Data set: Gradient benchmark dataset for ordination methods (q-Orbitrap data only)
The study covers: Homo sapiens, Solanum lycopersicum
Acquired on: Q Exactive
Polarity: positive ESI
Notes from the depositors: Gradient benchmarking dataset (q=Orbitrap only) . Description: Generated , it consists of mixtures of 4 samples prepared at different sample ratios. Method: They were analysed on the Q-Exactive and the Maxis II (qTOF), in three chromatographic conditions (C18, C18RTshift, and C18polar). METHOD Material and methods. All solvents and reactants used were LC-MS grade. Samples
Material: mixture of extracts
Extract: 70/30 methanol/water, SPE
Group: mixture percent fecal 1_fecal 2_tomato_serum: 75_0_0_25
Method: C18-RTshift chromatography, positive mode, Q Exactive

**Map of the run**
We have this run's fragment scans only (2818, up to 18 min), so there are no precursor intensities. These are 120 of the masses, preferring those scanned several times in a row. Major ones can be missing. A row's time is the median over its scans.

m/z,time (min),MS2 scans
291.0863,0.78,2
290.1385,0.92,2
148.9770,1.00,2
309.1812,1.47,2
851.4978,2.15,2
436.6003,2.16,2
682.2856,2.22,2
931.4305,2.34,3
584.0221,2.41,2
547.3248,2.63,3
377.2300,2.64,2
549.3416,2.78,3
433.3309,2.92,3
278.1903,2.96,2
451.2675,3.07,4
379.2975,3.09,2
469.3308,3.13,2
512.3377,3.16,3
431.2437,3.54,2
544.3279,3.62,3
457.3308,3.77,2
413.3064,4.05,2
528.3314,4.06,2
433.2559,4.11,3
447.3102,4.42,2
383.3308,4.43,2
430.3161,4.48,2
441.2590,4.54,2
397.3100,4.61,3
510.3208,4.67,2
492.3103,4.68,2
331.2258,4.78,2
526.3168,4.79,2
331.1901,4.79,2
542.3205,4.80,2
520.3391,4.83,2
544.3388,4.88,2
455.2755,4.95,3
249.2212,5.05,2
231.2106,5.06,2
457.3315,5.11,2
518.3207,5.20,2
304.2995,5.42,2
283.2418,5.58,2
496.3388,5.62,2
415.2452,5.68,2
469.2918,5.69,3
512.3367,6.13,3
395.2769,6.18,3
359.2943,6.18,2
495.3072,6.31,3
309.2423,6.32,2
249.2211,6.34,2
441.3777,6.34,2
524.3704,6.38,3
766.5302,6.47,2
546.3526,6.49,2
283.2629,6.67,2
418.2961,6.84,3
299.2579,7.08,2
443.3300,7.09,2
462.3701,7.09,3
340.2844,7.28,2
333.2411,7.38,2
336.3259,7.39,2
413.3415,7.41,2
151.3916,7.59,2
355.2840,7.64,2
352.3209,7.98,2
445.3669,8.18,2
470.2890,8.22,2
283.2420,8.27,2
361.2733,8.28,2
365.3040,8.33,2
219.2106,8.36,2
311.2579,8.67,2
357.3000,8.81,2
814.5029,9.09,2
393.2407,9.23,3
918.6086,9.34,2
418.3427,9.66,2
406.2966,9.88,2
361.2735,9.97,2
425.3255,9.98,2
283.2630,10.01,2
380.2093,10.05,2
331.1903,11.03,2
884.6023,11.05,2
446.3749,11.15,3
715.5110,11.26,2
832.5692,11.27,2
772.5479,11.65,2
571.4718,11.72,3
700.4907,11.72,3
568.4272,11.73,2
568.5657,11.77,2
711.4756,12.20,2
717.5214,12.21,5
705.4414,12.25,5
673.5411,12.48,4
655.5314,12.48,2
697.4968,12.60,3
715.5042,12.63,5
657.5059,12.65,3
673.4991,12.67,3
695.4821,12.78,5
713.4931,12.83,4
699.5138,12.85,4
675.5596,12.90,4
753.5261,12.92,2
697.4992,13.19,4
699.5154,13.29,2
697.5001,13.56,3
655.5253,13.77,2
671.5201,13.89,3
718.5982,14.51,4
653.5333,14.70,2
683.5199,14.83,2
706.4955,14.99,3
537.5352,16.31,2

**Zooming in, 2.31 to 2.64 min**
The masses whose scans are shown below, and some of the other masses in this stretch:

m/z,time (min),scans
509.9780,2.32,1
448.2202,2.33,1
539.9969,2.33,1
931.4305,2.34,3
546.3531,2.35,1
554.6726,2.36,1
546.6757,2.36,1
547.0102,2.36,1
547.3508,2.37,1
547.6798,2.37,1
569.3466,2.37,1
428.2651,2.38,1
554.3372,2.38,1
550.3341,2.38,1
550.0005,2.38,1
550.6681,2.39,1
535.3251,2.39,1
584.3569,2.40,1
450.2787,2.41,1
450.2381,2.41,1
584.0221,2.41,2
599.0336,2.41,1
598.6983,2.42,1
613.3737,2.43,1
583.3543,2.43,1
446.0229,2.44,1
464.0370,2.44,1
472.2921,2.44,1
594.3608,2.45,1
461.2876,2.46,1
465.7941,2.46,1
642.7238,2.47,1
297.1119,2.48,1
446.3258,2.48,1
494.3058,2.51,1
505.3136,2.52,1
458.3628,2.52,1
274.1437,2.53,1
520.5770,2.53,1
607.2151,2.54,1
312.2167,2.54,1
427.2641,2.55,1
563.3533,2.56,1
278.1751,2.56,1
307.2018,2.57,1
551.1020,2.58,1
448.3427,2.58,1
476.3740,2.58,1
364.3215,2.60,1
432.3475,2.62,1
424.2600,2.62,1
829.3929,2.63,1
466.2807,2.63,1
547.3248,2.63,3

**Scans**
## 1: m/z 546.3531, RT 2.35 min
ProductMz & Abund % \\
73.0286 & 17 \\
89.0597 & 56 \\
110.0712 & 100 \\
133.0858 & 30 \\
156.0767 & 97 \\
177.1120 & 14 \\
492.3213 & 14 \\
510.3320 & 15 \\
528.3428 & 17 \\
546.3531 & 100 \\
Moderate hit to His-CA, CC(CCC(=O)NC(Cc1c[nH]cn1)C(=O)O)C1CCC2C3C(O)CC4CC(O)CCC4(C)C3CC(O)C12C; C30H47N3O6 as [M+H]+. The formula is firmer than the structure.
Peaks:
- 546.3531 C30H48N3O6+ (precursor)
- 528.3428 C30H46N3O5+
- 510.3320 C30H44N3O4+
- 492.3213 C30H42N3O3+
- 156.0767 C6H10N3O2+
- 110.0712 C5H8N3+

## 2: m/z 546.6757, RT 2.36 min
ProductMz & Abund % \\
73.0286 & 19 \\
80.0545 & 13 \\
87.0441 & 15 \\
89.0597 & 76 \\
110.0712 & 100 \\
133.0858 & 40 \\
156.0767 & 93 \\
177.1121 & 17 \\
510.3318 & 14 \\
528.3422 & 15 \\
By mass alone: 156.0767 C6H10N3O2+, 110.0712 C5H8N3+, 89.0597 C4H9O2+, 87.0441 C4H7O2+, 73.0286 C3H5O2+. No confident formula. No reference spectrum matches.

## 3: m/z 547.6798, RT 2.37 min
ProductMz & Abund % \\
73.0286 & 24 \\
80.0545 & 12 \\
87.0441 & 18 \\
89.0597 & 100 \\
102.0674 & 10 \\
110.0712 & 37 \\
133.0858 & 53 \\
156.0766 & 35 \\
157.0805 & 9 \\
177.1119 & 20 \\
By mass alone: 156.0766 C6H10N3O2+, 110.0712 C5H8N3+, 89.0597 C4H9O2+, 87.0441 C4H7O2+, 73.0286 C3H5O2+. No confident formula. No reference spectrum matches.

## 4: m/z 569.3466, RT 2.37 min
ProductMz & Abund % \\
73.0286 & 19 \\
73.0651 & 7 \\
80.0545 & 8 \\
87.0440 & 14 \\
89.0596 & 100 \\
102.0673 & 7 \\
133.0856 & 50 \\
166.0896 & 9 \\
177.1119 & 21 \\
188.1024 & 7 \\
Best ion formula, uncertain: C34H49O7+. This ion alone may not settle the call.
Peaks:
- 87.0440 C4H7O2+
- 73.0651 C4H9O+
- 73.0286 C3H5O2+

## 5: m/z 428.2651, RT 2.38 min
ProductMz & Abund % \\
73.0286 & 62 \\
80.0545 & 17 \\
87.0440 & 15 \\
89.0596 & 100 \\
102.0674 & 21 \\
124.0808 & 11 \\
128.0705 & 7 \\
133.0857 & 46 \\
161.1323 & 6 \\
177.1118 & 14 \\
By mass alone: 161.1323 C12H17+, 128.0705 C6H10NO2+, 89.0596 C4H9O2+, 87.0440 C4H7O2+, 73.0286 C3H5O2+. Formula candidates: C22H38NO7+, score 0.28. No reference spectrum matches.

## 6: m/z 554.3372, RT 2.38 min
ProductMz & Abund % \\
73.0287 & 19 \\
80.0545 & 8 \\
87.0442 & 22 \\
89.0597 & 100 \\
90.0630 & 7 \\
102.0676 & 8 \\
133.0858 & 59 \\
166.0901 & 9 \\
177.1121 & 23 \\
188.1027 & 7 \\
By mass alone: 89.0597 C4H9O2+, 87.0442 C4H7O2+, 73.0287 C3H5O2+. No confident formula. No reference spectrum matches.

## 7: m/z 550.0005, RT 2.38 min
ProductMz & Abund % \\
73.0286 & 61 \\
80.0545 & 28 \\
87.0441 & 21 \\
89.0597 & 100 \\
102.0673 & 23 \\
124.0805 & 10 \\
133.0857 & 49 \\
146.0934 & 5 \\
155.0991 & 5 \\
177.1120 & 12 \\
By mass alone: 89.0597 C4H9O2+, 87.0441 C4H7O2+, 73.0286 C3H5O2+. No confident formula. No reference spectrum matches.

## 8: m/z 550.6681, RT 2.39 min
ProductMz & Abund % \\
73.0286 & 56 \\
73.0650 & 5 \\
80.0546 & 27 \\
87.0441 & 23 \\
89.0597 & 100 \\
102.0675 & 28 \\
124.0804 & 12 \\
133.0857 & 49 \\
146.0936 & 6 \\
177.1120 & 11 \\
By mass alone: 89.0597 C4H9O2+, 87.0441 C4H7O2+, 73.0286 C3H5O2+. No confident formula. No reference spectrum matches.

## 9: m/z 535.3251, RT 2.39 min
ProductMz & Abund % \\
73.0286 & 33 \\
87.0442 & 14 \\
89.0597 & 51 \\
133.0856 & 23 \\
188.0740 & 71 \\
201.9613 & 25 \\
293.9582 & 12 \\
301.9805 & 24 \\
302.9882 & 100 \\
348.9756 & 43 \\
By mass alone: 89.0597 C4H9O2+, 87.0442 C4H7O2+, 73.0286 C3H5O2+. No confident formula. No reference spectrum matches.

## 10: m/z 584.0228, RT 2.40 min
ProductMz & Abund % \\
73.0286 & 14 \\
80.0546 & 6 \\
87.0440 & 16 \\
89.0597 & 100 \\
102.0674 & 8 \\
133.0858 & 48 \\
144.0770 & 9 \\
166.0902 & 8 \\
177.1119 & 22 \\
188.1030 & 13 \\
By mass alone: 144.0770 C5H10N3O2+, 89.0597 C4H9O2+, 87.0440 C4H7O2+, 73.0286 C3H5O2+. No confident formula. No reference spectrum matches.

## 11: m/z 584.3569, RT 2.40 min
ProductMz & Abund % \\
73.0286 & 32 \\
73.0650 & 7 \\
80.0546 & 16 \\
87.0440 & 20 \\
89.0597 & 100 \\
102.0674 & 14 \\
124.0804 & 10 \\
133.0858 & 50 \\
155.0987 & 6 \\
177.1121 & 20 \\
By mass alone: 89.0597 C4H9O2+, 87.0440 C4H7O2+, 73.0650 C4H9O+, 73.0286 C3H5O2+. No confident formula. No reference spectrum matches.

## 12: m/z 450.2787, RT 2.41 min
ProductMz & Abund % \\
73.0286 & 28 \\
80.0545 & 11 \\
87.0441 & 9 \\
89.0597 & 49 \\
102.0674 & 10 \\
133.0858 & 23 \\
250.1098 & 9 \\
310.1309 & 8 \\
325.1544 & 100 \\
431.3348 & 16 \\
By mass alone: 89.0597 C4H9O2+, 87.0441 C4H7O2+, 73.0286 C3H5O2+. No confident formula. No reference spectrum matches.

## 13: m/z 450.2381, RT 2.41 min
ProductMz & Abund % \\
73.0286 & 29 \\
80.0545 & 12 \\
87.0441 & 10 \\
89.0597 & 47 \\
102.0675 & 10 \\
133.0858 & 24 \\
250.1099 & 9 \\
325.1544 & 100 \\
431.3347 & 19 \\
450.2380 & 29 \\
By mass alone: 89.0597 C4H9O2+, 87.0441 C4H7O2+, 73.0286 C3H5O2+. No confident formula. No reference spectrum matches.

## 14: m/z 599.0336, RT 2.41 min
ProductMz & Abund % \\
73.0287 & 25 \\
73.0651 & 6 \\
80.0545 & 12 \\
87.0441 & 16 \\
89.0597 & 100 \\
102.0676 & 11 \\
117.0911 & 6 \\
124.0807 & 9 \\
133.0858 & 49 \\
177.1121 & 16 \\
By mass alone: 117.0911 C6H13O2+, 89.0597 C4H9O2+, 87.0441 C4H7O2+, 73.0651 C4H9O+, 73.0287 C3H5O2+. No confident formula. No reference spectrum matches.

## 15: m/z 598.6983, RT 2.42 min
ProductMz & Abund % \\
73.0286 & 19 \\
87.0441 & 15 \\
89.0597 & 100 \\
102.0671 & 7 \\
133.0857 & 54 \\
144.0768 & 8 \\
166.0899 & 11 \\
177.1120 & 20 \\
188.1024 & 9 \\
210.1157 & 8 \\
By mass alone: 144.0768 C5H10N3O2+, 89.0597 C4H9O2+, 87.0441 C4H7O2+, 73.0286 C3H5O2+. No confident formula. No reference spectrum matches.

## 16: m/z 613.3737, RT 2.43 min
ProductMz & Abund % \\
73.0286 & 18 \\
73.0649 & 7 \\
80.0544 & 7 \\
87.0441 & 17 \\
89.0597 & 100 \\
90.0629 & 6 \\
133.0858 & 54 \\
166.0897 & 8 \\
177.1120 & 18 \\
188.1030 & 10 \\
By mass alone: 89.0597 C4H9O2+, 87.0441 C4H7O2+, 73.0649 C4H9O+, 73.0286 C3H5O2+. No confident formula. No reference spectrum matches.

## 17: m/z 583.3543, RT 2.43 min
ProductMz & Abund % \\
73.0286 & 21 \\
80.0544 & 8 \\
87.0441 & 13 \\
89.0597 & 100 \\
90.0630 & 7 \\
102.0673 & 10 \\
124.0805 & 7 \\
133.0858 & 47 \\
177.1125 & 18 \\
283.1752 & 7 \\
By mass alone: 89.0597 C4H9O2+, 87.0441 C4H7O2+, 73.0286 C3H5O2+. No confident formula. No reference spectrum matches.

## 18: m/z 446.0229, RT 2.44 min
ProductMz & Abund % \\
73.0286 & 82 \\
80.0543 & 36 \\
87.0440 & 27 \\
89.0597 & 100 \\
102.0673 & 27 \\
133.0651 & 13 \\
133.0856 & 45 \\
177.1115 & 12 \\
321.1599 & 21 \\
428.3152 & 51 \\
By mass alone: 89.0597 C4H9O2+, 87.0440 C4H7O2+, 73.0286 C3H5O2+. No confident formula. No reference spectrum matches.

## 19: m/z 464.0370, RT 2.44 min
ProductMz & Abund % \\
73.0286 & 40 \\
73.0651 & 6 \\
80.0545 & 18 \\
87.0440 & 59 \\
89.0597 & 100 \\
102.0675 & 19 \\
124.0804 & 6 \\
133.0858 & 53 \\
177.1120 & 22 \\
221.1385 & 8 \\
By mass alone: 89.0597 C4H9O2+, 87.0440 C4H7O2+, 73.0651 C4H9O+, 73.0286 C3H5O2+. No confident formula. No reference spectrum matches.

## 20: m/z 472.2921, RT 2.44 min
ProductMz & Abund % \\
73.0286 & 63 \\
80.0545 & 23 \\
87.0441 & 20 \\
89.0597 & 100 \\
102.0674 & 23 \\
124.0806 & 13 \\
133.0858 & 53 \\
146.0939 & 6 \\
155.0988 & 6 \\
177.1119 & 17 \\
By mass alone: 89.0597 C4H9O2+, 87.0441 C4H7O2+, 73.0286 C3H5O2+. No confident formula. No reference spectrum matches.

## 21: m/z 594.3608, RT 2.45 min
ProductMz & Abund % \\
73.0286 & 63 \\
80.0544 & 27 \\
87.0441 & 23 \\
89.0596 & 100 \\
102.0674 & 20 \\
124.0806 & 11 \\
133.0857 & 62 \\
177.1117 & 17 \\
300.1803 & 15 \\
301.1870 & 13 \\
By mass alone: 89.0596 C4H9O2+, 87.0441 C4H7O2+, 73.0286 C3H5O2+. No confident formula. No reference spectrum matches.

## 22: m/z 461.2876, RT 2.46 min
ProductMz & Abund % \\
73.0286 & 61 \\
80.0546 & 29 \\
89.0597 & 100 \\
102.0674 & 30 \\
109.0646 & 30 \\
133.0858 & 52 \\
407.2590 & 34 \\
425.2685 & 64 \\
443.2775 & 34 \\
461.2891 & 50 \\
Neutral losses: H2O to 443.2775. By mass alone: 109.0646 C7H9O+, 89.0597 C4H9O2+, 73.0286 C3H5O2+. No confident formula. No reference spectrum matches. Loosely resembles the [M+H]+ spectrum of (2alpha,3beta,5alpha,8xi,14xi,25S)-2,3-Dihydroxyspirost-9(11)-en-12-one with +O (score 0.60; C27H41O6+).

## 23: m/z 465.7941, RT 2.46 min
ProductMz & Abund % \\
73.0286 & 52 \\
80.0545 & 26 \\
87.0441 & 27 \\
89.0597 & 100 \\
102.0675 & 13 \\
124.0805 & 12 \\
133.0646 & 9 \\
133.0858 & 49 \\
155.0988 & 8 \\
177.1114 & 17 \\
By mass alone: 89.0597 C4H9O2+, 87.0441 C4H7O2+, 73.0286 C3H5O2+. No confident formula. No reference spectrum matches.

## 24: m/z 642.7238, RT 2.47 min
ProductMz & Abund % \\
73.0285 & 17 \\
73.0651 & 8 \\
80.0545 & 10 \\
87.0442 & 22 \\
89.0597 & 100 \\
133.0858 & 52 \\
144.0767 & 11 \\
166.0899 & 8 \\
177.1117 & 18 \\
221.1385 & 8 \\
By mass alone: 144.0767 C5H10N3O2+, 89.0597 C4H9O2+, 87.0442 C4H7O2+, 73.0651 C4H9O+, 73.0285 C3H5O2+. No confident formula. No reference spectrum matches.

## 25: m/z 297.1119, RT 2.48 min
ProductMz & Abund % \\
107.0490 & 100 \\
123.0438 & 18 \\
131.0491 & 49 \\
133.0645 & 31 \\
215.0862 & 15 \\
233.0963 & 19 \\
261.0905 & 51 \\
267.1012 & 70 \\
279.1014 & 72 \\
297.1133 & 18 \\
Ion formula C18H17O4+; adduct and structure open.
Peaks:
- 297.1133 C18H17O4+ (precursor)
- 279.1014 C18H15O3+
- 267.1012 C17H15O3+
- 261.0905 C18H13O2+
- 233.0963 C17H13O+
- 215.0862 C17H11+
- 133.0645 C9H9O+
- 131.0491 C9H7O+
- 123.0438 C7H7O2+
- 107.0490 C7H7O+

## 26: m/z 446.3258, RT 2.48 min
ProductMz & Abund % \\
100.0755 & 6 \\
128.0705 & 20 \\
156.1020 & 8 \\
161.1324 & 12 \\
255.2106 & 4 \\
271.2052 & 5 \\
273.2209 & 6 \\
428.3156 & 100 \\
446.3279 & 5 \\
Ion formula C27H44NO4+; adduct and structure open.
Peaks:
- 446.3279 C27H44NO4+ (precursor)
- 428.3156 C27H42NO3+
- 273.2209 C19H29O+
- 271.2052 C19H27O+
- 255.2106 C19H27+
- 161.1324 C12H17+
- 156.1020 C8H14NO2+
- 128.0705 C6H10NO2+
- 100.0755 C5H10NO+

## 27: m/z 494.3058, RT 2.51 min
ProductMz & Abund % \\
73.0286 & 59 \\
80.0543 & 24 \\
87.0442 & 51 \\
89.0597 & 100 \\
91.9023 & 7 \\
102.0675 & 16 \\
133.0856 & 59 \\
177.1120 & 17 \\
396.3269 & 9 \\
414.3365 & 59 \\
By mass alone: 89.0597 C4H9O2+, 87.0442 C4H7O2+, 73.0286 C3H5O2+. No confident formula. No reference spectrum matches.

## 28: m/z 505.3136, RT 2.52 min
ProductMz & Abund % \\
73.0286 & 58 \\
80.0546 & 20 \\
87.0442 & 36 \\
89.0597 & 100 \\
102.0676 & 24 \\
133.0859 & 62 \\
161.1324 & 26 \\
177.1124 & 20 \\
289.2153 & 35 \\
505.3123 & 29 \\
Formula candidates: C27H46NaO7+, score 0.59. If right, neutral C27H46O7, [M+Na]+. Assuming C27H46NaO7+: peaks explained: 289.2153 C19H29O2+, 161.1324 C12H17+, 87.0442 C4H7O2+, 73.0286 C3H5O2+. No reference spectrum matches.

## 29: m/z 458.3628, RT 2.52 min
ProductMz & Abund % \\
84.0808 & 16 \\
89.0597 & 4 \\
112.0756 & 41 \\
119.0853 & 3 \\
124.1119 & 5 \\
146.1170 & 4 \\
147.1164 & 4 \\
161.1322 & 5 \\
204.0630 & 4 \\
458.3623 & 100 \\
Ion formula C29H48NO3+; adduct and structure open.
Structure candidates for C29H47NO3 [M+H]+, most likely first:
- CC1=C(CC2CCCC3CC(=O)CCC32C)C(C)CCC2(C1)OC1CC(C)CN(O)C1C2C (17%)
- CCOC12CC(C)CNC1C(C)C1C(CC3C4CCC5CC(=O)CCC5(C)C4CCC31C)O2 (in silico) (7%)
- CC(=O)N1CC(C)CCC12OC1CC3C4CCC5CC(O)CCC5(C)C4CCC3(C)C1C2C (3%)
- not listed (73%)
Peaks:
- 458.3623 C29H48NO3+ (precursor)
- 161.1322 C12H17+
- 147.1164 C11H15+
- 146.1170 C7H16NO2+
- 124.1119 C8H14N+
- 119.0853 C9H11+
- 112.0756 C6H10NO+
- 84.0808 C5H10N+

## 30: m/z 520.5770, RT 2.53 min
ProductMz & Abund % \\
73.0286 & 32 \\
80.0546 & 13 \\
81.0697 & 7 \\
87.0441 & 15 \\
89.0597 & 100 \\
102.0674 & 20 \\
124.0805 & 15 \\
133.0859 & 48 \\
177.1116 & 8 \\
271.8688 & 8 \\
By mass alone: 89.0597 C4H9O2+, 87.0441 C4H7O2+, 81.0697 C6H9+, 73.0286 C3H5O2+. No confident formula. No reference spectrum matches.

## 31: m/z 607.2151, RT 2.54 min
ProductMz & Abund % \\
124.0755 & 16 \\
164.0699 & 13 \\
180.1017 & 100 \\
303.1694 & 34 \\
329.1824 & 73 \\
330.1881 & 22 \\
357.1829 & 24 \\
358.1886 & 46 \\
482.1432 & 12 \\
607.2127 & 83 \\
By mass alone: 124.0755 C7H10NO+. No confident formula. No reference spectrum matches.

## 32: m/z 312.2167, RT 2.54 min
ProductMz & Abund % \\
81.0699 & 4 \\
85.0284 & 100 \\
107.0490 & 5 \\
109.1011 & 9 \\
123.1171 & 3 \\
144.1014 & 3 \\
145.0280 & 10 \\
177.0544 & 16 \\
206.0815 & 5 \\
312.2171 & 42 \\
Ion formula C17H30NO4+; adduct and structure open. Class: Fatty Acyls.
Peaks:
- 312.2171 C17H30NO4+ (precursor)
- 145.0280 C9H5O2+
- 109.1011 C8H13+
- 107.0490 C7H7O+
- 85.0284 C4H5O2+

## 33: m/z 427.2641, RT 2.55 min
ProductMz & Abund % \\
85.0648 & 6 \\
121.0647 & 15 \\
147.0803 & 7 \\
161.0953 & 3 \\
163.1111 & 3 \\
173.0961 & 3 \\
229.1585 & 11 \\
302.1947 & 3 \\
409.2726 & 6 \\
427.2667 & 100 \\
By mass alone: 121.0647 C8H9O+, 85.0648 C5H9O+. No confident formula. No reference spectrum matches.

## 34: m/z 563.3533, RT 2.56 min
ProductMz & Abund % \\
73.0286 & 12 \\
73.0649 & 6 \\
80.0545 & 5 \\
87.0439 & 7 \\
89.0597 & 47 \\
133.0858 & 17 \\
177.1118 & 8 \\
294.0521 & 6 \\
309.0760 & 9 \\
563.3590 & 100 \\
By mass alone: 89.0597 C4H9O2+, 87.0439 C4H7O2+, 73.0649 C4H9O+, 73.0286 C3H5O2+. Formula candidates: C27H51N2O10+, score 0.44. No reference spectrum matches.

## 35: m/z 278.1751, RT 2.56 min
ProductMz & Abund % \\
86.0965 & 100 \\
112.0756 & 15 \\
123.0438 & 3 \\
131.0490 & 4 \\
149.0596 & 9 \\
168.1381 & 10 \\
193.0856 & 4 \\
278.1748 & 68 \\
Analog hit: Tetrahydropiperine | O=C(CCCCc1ccc2c(c1)OCO2)N1CCCCC1 | [M+H]+ | delta -12.0000 | -C. Formula C16H23NO3, [M+H]+. The scaffold is a hypothesis.
Peaks:
- 278.1748 C16H24NO3+ (precursor)
- 193.0856 C11H13O3+
- 168.1381 C10H18NO+
- 149.0596 C9H9O2+
- 131.0490 C9H7O+
- 123.0438 C7H7O2+
- 112.0756 C6H10NO+
- 86.0965 C5H12N+

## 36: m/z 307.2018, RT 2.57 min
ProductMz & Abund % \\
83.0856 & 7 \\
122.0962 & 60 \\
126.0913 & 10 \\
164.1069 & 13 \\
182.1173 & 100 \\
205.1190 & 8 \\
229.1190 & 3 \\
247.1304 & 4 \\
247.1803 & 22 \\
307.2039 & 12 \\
Best ion formula, uncertain: C17H27N2O3+.
Peaks:
- 307.2039 C17H27N2O3+ (precursor)
- 247.1803 C15H23N2O+
- 182.1173 C10H16NO2+
- 164.1069 C10H14NO+
- 126.0913 C7H12NO+
- 122.0962 C8H12N+
- 83.0856 C6H11+

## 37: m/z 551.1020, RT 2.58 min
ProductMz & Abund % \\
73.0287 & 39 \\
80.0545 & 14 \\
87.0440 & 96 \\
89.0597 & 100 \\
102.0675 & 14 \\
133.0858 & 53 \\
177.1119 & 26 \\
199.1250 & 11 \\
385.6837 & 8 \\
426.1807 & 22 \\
By mass alone: 89.0597 C4H9O2+, 87.0440 C4H7O2+, 73.0287 C3H5O2+. Formula candidates: C18H24N4O14P+, score 0.30; C17H28O18P+, score 0.16. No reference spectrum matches.

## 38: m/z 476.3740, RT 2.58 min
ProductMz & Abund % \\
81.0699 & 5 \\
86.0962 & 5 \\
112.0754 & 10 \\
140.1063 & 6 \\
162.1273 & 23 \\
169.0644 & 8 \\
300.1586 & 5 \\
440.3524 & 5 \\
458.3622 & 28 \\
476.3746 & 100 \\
Ion formula C29H50NO4+; adduct and structure open. Class: Steroids and steroid derivatives.
Peaks:
- 476.3746 C29H50NO4+ (precursor)
- 458.3622 C29H48NO3+
- 440.3524 C29H46NO2+
- 169.0644 C12H9O+
- 162.1273 C11H16N+
- 140.1063 C8H14NO+
- 112.0754 C6H10NO+
- 86.0962 C5H12N+
- 81.0699 C6H9+

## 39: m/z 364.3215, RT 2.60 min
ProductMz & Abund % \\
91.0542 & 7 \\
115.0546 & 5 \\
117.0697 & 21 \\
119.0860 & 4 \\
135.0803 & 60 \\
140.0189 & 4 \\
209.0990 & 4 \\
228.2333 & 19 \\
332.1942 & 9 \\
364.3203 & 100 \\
Ion C23H42NO2+, likely [M]+ of C23H42NO2; structure open.
Peaks:
- 364.3203 C23H42NO2+ (precursor)
- 135.0803 C9H11O+
- 119.0860 C9H11+
- 117.0697 C9H9+
- 115.0546 C9H7+
- 91.0542 C7H7+

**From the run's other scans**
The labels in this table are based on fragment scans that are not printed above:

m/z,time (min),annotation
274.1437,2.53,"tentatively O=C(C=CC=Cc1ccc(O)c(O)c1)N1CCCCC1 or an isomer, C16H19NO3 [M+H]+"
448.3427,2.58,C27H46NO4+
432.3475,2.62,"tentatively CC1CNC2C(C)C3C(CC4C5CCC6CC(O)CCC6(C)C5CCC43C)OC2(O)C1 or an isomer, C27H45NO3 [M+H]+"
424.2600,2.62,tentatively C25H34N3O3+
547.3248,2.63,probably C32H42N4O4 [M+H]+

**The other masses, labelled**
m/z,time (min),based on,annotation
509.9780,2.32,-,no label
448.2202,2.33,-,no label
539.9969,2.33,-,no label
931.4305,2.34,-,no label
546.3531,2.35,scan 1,"tentatively His-CA or an isomer, C30H47N3O6 [M+H]+"
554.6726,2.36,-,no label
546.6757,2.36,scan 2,no label
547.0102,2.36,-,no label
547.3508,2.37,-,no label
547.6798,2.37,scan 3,no label
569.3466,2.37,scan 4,tentatively C34H49O7+
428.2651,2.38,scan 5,no label
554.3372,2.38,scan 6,no label
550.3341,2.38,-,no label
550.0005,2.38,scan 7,no label
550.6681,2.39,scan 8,no label
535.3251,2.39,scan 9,no label
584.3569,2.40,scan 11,no label
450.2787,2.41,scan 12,no label
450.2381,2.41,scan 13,no label
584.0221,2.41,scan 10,no label
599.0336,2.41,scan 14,no label
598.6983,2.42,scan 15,no label
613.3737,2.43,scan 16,no label
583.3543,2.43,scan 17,no label
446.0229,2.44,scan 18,no label
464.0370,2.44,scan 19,no label
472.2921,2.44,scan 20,no label
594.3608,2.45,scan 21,no label
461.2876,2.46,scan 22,no label
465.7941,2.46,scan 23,no label
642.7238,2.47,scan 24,no label
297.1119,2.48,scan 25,C18H17O4+
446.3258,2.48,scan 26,C27H44NO4+
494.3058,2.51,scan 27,no label
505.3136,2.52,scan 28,no label
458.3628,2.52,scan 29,C29H48NO3+
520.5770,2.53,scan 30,no label
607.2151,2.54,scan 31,no label
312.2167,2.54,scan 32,C17H30NO4+
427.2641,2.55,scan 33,no label
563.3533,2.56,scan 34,no label
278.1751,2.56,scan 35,probably C16H23NO3 [M+H]+
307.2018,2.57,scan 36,tentatively C17H27N2O3+
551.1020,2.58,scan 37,no label
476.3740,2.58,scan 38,C29H50NO4+
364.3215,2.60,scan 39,probably C23H42NO2 [M]+
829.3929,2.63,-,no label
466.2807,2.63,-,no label